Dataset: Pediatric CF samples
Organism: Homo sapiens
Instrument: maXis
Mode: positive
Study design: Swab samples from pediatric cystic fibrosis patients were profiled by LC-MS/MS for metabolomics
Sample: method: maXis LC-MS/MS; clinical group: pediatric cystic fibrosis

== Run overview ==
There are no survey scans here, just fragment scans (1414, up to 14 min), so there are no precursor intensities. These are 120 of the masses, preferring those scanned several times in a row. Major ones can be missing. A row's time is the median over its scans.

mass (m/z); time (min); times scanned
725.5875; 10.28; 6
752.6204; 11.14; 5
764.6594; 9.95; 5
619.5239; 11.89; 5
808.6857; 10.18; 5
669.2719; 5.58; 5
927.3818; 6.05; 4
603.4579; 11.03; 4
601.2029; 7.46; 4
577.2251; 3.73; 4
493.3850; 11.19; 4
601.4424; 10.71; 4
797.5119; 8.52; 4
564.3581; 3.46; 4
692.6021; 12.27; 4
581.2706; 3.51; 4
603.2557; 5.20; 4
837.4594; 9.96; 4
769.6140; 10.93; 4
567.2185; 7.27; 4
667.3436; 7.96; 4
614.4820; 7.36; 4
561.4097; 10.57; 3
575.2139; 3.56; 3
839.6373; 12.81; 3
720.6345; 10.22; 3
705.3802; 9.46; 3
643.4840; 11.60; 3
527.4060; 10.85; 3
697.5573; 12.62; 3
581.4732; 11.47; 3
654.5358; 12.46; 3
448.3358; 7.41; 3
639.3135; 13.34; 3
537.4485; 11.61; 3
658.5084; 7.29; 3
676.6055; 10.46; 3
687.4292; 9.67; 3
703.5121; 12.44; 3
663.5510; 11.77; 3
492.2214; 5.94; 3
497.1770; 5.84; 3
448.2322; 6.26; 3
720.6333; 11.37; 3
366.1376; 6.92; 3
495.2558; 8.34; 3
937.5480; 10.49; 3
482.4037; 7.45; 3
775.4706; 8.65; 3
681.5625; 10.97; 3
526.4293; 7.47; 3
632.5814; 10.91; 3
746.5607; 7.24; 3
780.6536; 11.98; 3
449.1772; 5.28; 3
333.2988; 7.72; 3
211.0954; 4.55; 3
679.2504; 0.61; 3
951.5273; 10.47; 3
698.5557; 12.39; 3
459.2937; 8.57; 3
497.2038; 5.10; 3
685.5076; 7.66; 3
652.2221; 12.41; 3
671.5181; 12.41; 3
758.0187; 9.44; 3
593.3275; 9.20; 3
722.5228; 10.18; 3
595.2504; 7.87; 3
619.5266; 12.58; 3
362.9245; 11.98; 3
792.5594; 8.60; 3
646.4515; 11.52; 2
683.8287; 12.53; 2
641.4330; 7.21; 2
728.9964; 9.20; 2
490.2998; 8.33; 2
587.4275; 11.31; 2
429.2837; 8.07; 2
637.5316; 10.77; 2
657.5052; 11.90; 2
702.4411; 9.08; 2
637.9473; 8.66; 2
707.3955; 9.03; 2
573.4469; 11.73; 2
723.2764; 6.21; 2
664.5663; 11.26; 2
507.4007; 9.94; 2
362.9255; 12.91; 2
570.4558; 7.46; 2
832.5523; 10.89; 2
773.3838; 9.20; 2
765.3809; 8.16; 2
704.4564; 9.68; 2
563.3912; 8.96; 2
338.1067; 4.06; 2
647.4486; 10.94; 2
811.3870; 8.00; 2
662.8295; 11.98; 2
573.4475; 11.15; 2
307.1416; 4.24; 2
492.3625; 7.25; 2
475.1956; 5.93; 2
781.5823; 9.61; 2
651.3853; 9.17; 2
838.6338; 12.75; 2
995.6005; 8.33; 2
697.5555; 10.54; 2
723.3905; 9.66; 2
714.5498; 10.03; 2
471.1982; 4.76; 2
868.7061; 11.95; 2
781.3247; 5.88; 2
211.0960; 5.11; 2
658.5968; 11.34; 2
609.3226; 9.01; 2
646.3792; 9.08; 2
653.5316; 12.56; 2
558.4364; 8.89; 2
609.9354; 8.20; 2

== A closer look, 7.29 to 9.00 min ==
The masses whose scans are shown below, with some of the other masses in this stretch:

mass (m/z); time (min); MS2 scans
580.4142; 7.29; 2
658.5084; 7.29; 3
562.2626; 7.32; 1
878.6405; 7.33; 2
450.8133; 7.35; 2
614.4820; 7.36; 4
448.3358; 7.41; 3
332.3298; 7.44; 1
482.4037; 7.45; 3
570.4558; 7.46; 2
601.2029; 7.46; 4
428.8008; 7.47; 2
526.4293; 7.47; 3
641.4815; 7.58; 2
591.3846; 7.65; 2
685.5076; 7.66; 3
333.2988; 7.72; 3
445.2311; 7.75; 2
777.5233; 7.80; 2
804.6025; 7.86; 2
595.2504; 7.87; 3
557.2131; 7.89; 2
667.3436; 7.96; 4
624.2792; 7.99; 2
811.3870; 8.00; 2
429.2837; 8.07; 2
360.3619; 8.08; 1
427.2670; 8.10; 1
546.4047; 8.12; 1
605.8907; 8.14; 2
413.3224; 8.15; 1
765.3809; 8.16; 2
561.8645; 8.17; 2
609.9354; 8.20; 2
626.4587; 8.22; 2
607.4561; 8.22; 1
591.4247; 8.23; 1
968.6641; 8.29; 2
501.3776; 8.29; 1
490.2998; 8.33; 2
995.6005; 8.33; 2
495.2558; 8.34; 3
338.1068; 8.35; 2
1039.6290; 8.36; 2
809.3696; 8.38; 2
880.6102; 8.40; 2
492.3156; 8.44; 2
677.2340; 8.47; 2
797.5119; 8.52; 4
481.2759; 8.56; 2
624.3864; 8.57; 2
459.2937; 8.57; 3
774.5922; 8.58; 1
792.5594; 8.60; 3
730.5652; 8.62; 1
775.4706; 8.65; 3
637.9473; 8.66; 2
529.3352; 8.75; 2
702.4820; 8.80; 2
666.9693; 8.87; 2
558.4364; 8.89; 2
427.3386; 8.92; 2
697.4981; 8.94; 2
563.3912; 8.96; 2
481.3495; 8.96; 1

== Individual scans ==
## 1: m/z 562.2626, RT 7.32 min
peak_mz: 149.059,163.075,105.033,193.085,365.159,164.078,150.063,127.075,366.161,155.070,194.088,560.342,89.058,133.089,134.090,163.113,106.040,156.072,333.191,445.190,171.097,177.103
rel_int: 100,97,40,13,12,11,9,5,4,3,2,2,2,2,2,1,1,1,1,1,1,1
C29H40NO10+; most likely C29H36O10 as [M+NH4]+. No structure assigned. Confidence 0.90. Class: Benzene and substituted derivatives.
Fragment ions: m/z 105.033 C7H5O+; m/z 127.075 C7H11O2+; m/z 149.059 C9H9O2+; m/z 163.075 C10H11O2+; m/z 193.085 C11H13O3+; m/z 365.159 C19H25O7+

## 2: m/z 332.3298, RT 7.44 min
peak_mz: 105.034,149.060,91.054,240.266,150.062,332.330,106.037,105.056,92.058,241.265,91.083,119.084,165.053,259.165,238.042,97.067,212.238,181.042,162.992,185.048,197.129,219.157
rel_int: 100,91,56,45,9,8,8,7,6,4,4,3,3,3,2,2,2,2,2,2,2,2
Tentative composition C23H42N+. Much of the strong signal is not assigned to this ion.

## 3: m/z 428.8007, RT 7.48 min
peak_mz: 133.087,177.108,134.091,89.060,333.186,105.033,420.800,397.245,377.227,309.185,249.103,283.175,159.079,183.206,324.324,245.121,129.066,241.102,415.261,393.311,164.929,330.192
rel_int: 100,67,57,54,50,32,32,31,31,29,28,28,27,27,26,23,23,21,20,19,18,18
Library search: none. No formula scored well. Fragments with one fitting formula: 129.066 C5H9N2O2+, 89.060 C4H9O2+.

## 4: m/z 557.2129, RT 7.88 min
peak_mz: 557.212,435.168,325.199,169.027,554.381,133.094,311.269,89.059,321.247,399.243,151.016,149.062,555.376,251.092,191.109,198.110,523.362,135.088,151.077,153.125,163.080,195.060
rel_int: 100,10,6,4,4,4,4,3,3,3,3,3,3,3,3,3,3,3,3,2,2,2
Tentative composition C31H34NaO8+. This scan alone may not settle the call.

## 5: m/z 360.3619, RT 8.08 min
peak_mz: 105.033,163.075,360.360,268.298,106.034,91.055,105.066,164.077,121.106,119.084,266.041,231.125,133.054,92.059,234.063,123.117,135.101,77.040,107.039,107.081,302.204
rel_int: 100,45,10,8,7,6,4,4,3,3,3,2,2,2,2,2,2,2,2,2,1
Composition C25H46N+; not identified further. Much of the strong signal is not assigned to this ion.

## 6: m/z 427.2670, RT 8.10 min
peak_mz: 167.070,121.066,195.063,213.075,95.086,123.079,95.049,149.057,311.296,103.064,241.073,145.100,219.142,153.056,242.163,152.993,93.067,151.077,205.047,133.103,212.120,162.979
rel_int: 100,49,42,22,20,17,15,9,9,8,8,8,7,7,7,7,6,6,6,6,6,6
Tentative composition C23H39O7+. Confidence 0.81.
Fragment ions: m/z 95.049 C6H7O+; m/z 95.086 C7H11+; m/z 123.079 C8H11O+; m/z 145.100 C11H13+; m/z 167.070 C9H11O3+; m/z 213.075 C10H13O5+

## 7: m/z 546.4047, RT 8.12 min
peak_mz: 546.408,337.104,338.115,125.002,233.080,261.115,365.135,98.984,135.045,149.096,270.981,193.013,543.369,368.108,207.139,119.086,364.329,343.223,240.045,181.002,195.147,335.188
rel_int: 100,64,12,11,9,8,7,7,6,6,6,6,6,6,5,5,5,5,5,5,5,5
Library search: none. No formula scored well. Fragments with one fitting formula: 149.096 C10H13O+, 119.086 C9H11+.

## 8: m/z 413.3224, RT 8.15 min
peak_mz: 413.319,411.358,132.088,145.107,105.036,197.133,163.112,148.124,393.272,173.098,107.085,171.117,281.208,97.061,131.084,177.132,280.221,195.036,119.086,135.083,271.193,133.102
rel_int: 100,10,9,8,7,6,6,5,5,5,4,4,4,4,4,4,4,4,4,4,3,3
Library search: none. No formula scored well. Fragments with one fitting formula: 171.117 C13H15+, 163.112 C11H15O+, 131.084 C10H11+, 119.086 C9H11+, 107.085 C8H11+.

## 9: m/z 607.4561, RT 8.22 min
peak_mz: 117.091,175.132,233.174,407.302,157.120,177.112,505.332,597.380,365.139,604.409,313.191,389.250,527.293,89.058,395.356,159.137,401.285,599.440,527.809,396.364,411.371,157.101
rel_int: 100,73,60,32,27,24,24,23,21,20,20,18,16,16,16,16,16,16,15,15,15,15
Tentative composition C36H63O7+. This scan alone may not settle the call.

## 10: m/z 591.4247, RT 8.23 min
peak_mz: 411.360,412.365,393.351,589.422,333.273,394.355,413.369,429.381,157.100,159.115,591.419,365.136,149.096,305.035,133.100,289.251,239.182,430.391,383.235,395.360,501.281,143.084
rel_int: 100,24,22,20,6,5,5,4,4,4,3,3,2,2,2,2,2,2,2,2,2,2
C35H59O7+; most likely C35H58O7 as [M+H]+. No structure assigned. Confidence 0.91.
Fragment ions: m/z 157.100 C12H13+; m/z 393.351 C29H45+; m/z 411.360 C29H47O+; m/z 591.419 C35H59O7+ (precursor)
Candidates for C35H58O7 [M+H]+, with the chance of each: CCC(CCC(C)C1CCC2C3C(=O)C=C4CC(OC5OC(CO)C(O)C(O)C5O)CCC4(C)C3CCC12C)C(C)C (0.47); other (0.53)

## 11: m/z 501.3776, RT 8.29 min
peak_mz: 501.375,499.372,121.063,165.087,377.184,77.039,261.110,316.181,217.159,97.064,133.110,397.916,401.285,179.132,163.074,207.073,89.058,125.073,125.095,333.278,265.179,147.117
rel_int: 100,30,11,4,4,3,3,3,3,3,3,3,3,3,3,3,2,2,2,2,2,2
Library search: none. No formula scored well. Fragments with one fitting formula: 77.039 C6H5+.

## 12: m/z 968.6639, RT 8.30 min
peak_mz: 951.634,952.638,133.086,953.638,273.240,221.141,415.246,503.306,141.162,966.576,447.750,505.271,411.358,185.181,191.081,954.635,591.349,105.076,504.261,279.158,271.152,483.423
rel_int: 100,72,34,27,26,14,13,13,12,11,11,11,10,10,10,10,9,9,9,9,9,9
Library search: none. No formula scored well. Fragments with one fitting formula: 133.086 C6H13O3+.

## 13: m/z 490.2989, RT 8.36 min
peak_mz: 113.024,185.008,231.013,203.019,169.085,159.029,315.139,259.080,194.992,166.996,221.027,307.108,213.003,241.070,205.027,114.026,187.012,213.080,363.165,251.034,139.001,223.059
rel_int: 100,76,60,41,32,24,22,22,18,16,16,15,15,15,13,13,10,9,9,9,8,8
C24H44NO9+; most likely C24H40O9 as [M+NH4]+. No structure assigned. Confidence 0.92.
Fragment ions: m/z 113.024 C5H5O3+; m/z 159.029 C6H7O5+; m/z 169.085 C9H13O3+; m/z 185.008 C7H5O6+; m/z 203.019 C7H7O7+; m/z 213.003 C8H5O7+; m/z 223.059 C11H11O5+; m/z 231.013 C8H7O8+; m/z 241.070 C11H13O6+; m/z 259.080 C11H15O7+; m/z 363.165 C16H27O9+
Candidates for C24H40O9 [M+NH4]+, with the chance of each: tetrakis(2-methylpropyl) oxolane-2,3,4,5-tetracarboxylate, CC(C)COC(=O)C1OC(C(=O)OCC(C)C)C(C(=O)OCC(C)C)C1C(=O)OCC(C)C (0.08); tetrabutyl oxolane-2,3,4,5-tetracarboxylate, CCCCOC(=O)C1OC(C(=O)OCCCC)C(C(=O)OCCCC)C1C(=O)OCCCC (0.08); other (0.84)

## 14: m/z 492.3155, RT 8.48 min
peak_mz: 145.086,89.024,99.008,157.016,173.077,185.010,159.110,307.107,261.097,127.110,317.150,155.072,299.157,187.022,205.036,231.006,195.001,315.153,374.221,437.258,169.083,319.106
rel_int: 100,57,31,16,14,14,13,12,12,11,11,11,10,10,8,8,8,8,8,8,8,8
C24H46NO9+; most likely C24H42O9 as [M+NH4]+. No structure assigned. This scan alone may not settle the call. Confidence 0.88.
Fragment ions: m/z 89.024 C3H5O3+; m/z 145.086 C7H13O3+; m/z 155.072 C11H9N+•; m/z 261.097 C11H17O7+

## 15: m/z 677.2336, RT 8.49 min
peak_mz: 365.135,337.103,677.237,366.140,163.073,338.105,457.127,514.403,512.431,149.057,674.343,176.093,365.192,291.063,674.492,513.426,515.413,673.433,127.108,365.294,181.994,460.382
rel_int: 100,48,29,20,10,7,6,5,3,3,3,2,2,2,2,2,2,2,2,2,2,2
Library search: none. Tentative formulas, best first: C38H38NaO10+ 0.17.

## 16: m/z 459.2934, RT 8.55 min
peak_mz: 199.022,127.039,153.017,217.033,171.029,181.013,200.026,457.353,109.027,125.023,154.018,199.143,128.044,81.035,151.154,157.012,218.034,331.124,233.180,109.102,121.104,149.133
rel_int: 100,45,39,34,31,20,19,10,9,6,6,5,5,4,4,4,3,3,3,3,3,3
C24H43O8+; most likely C24H42O8 as [M+H]+. No structure assigned. Confidence 0.95.
Fragment ions: m/z 125.023 C6H5O3+; m/z 127.039 C6H7O3+; m/z 153.017 C7H5O4+; m/z 181.013 C8H5O5+; m/z 199.022 C8H7O6+; m/z 217.033 C8H9O7+
Candidates for C24H42O8 [M+H]+, with the chance of each: tetrabutyl butane-1,2,3,4-tetracarboxylate, CCCCOC(=O)CC(C(=O)OCCCC)C(CC(=O)OCCCC)C(=O)OCCCC (0.09); tetrakis(2-methylpropyl) butane-1,2,3,4-tetracarboxylate, CC(C)COC(=O)CC(C(=O)OCC(C)C)C(CC(=O)OCC(C)C)C(=O)OCC(C)C (0.04); other (0.87)

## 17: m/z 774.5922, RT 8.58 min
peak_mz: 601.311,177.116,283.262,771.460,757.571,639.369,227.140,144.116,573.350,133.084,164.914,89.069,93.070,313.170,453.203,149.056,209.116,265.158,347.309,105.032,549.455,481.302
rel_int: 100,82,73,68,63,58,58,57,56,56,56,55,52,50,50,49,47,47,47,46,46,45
Tentative composition C39H84NO13+. This scan alone may not settle the call.

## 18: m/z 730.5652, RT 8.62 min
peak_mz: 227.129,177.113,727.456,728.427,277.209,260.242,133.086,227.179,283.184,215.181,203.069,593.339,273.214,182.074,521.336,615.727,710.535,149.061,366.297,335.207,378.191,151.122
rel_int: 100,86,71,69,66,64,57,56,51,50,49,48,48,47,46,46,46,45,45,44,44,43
Tentative composition C37H80NO12+. This scan alone may not settle the call.

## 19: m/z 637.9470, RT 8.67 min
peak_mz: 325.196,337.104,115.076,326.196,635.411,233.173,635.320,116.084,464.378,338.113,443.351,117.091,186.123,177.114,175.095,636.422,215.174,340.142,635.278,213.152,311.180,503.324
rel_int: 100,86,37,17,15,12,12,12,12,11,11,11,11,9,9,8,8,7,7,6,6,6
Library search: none. No formula scored well. Fragments with one fitting formula: 117.091 C6H13O2+.

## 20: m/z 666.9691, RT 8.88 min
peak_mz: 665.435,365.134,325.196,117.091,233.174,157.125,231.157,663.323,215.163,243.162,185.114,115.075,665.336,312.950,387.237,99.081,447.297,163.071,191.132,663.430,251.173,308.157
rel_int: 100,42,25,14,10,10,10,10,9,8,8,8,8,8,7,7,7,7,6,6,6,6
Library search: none. No formula scored well. Fragments with one fitting formula: 117.091 C6H13O2+, 99.081 C6H11O+.

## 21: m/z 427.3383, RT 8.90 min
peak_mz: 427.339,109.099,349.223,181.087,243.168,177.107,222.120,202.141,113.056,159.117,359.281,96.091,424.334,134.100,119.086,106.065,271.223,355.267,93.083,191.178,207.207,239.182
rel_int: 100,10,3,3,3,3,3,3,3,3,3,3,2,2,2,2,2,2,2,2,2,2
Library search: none. No formula scored well. Fragments with one fitting formula: 106.065 C7H8N+.

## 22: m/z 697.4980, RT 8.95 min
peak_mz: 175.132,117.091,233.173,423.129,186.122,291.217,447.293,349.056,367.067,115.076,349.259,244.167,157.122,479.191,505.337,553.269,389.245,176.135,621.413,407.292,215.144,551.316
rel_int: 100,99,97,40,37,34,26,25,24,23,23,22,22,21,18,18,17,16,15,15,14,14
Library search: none. No formula scored well. Fragments with one fitting formula: 157.122 C9H17O2+, 117.091 C6H13O2+, 115.076 C6H11O2+.

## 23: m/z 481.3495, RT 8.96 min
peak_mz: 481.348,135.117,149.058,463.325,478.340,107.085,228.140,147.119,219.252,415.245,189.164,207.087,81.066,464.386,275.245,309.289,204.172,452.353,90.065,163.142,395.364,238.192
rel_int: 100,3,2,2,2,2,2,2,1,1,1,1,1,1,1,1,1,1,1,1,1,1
Tentative composition C26H50NaO6+. Another ion of the same compound would help confirm this.

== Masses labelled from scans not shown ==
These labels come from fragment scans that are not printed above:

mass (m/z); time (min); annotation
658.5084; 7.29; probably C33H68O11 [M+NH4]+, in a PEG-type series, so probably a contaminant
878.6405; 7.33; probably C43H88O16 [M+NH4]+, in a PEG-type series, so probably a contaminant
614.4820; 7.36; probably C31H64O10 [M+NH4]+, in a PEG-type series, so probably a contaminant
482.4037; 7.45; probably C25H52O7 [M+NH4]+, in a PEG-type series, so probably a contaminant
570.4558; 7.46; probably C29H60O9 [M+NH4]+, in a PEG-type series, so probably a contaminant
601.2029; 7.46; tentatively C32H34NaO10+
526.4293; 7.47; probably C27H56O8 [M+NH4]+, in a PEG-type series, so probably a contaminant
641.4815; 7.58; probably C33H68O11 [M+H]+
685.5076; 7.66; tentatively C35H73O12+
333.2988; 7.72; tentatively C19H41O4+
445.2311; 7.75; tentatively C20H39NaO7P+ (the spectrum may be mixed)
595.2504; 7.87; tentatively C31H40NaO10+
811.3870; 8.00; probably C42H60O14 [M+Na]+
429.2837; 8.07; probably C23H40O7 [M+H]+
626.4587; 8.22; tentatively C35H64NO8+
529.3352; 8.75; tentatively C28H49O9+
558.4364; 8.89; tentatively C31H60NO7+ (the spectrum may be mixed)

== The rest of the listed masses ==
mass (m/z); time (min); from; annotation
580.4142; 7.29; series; probably a PEG-type polymer or detergent, one of a series with steps of C2H4O
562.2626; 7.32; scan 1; probably C29H36O10 [M+NH4]+
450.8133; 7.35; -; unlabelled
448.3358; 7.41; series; probably a PEG-type polymer or detergent, one of a series with steps of C2H4O
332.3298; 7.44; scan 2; tentatively C23H42N+ (the spectrum may be mixed)
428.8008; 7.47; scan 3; unlabelled
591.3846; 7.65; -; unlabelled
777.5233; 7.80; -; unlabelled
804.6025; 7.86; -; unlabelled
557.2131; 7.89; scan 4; tentatively C31H34NaO8+
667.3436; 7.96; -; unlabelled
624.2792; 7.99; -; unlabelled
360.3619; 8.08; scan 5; probably C25H46N+ (the spectrum may be mixed)
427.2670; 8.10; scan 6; tentatively C23H39O7+
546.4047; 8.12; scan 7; unlabelled
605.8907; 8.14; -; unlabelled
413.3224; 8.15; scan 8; unlabelled
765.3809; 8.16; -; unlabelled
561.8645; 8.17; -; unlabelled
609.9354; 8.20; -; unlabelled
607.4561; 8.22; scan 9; tentatively C36H63O7+
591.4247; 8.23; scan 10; probably C35H58O7 [M+H]+
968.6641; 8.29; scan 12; unlabelled
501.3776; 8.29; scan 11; unlabelled
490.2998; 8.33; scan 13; probably C24H40O9 [M+NH4]+
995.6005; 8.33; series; probably a PEG-type polymer or detergent, one of a series with steps of C2H4O
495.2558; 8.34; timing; probably [M+Na]+ of the molecule that gives 490.2998 (C24H40O9)
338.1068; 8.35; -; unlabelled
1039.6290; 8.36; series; probably a PEG-type polymer or detergent, one of a series with steps of C2H4O
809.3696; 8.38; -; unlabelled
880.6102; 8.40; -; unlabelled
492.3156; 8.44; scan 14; probably C24H42O9 [M+NH4]+
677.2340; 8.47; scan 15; unlabelled
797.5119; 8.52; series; probably a PEG-type polymer or detergent, one of a series with steps of C2H4O
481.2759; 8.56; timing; probably [M+Na]+ of the molecule that gives 459.2937 (C24H42O8)
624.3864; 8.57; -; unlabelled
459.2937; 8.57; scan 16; probably C24H42O8 [M+H]+
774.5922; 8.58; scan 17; tentatively C39H84NO13+
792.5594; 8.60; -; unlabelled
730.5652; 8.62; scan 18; tentatively C37H80NO12+
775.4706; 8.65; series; probably a PEG-type polymer or detergent, one of a series with steps of C2H4O
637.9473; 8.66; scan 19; unlabelled
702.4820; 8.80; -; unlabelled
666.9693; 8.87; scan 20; unlabelled
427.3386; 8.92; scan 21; unlabelled
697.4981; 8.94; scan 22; unlabelled
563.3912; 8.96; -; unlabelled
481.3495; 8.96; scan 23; tentatively C26H50NaO6+

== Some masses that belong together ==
- At 8.33 min, 2 masses probably come from one molecule, C24H40O9: 490.2998 [M+NH4]+ and 495.2558 [M+Na]+.
- At 8.57 min, 2 masses probably come from one molecule, C24H42O8: 459.2937 [M+H]+ and 481.2759 [M+Na]+.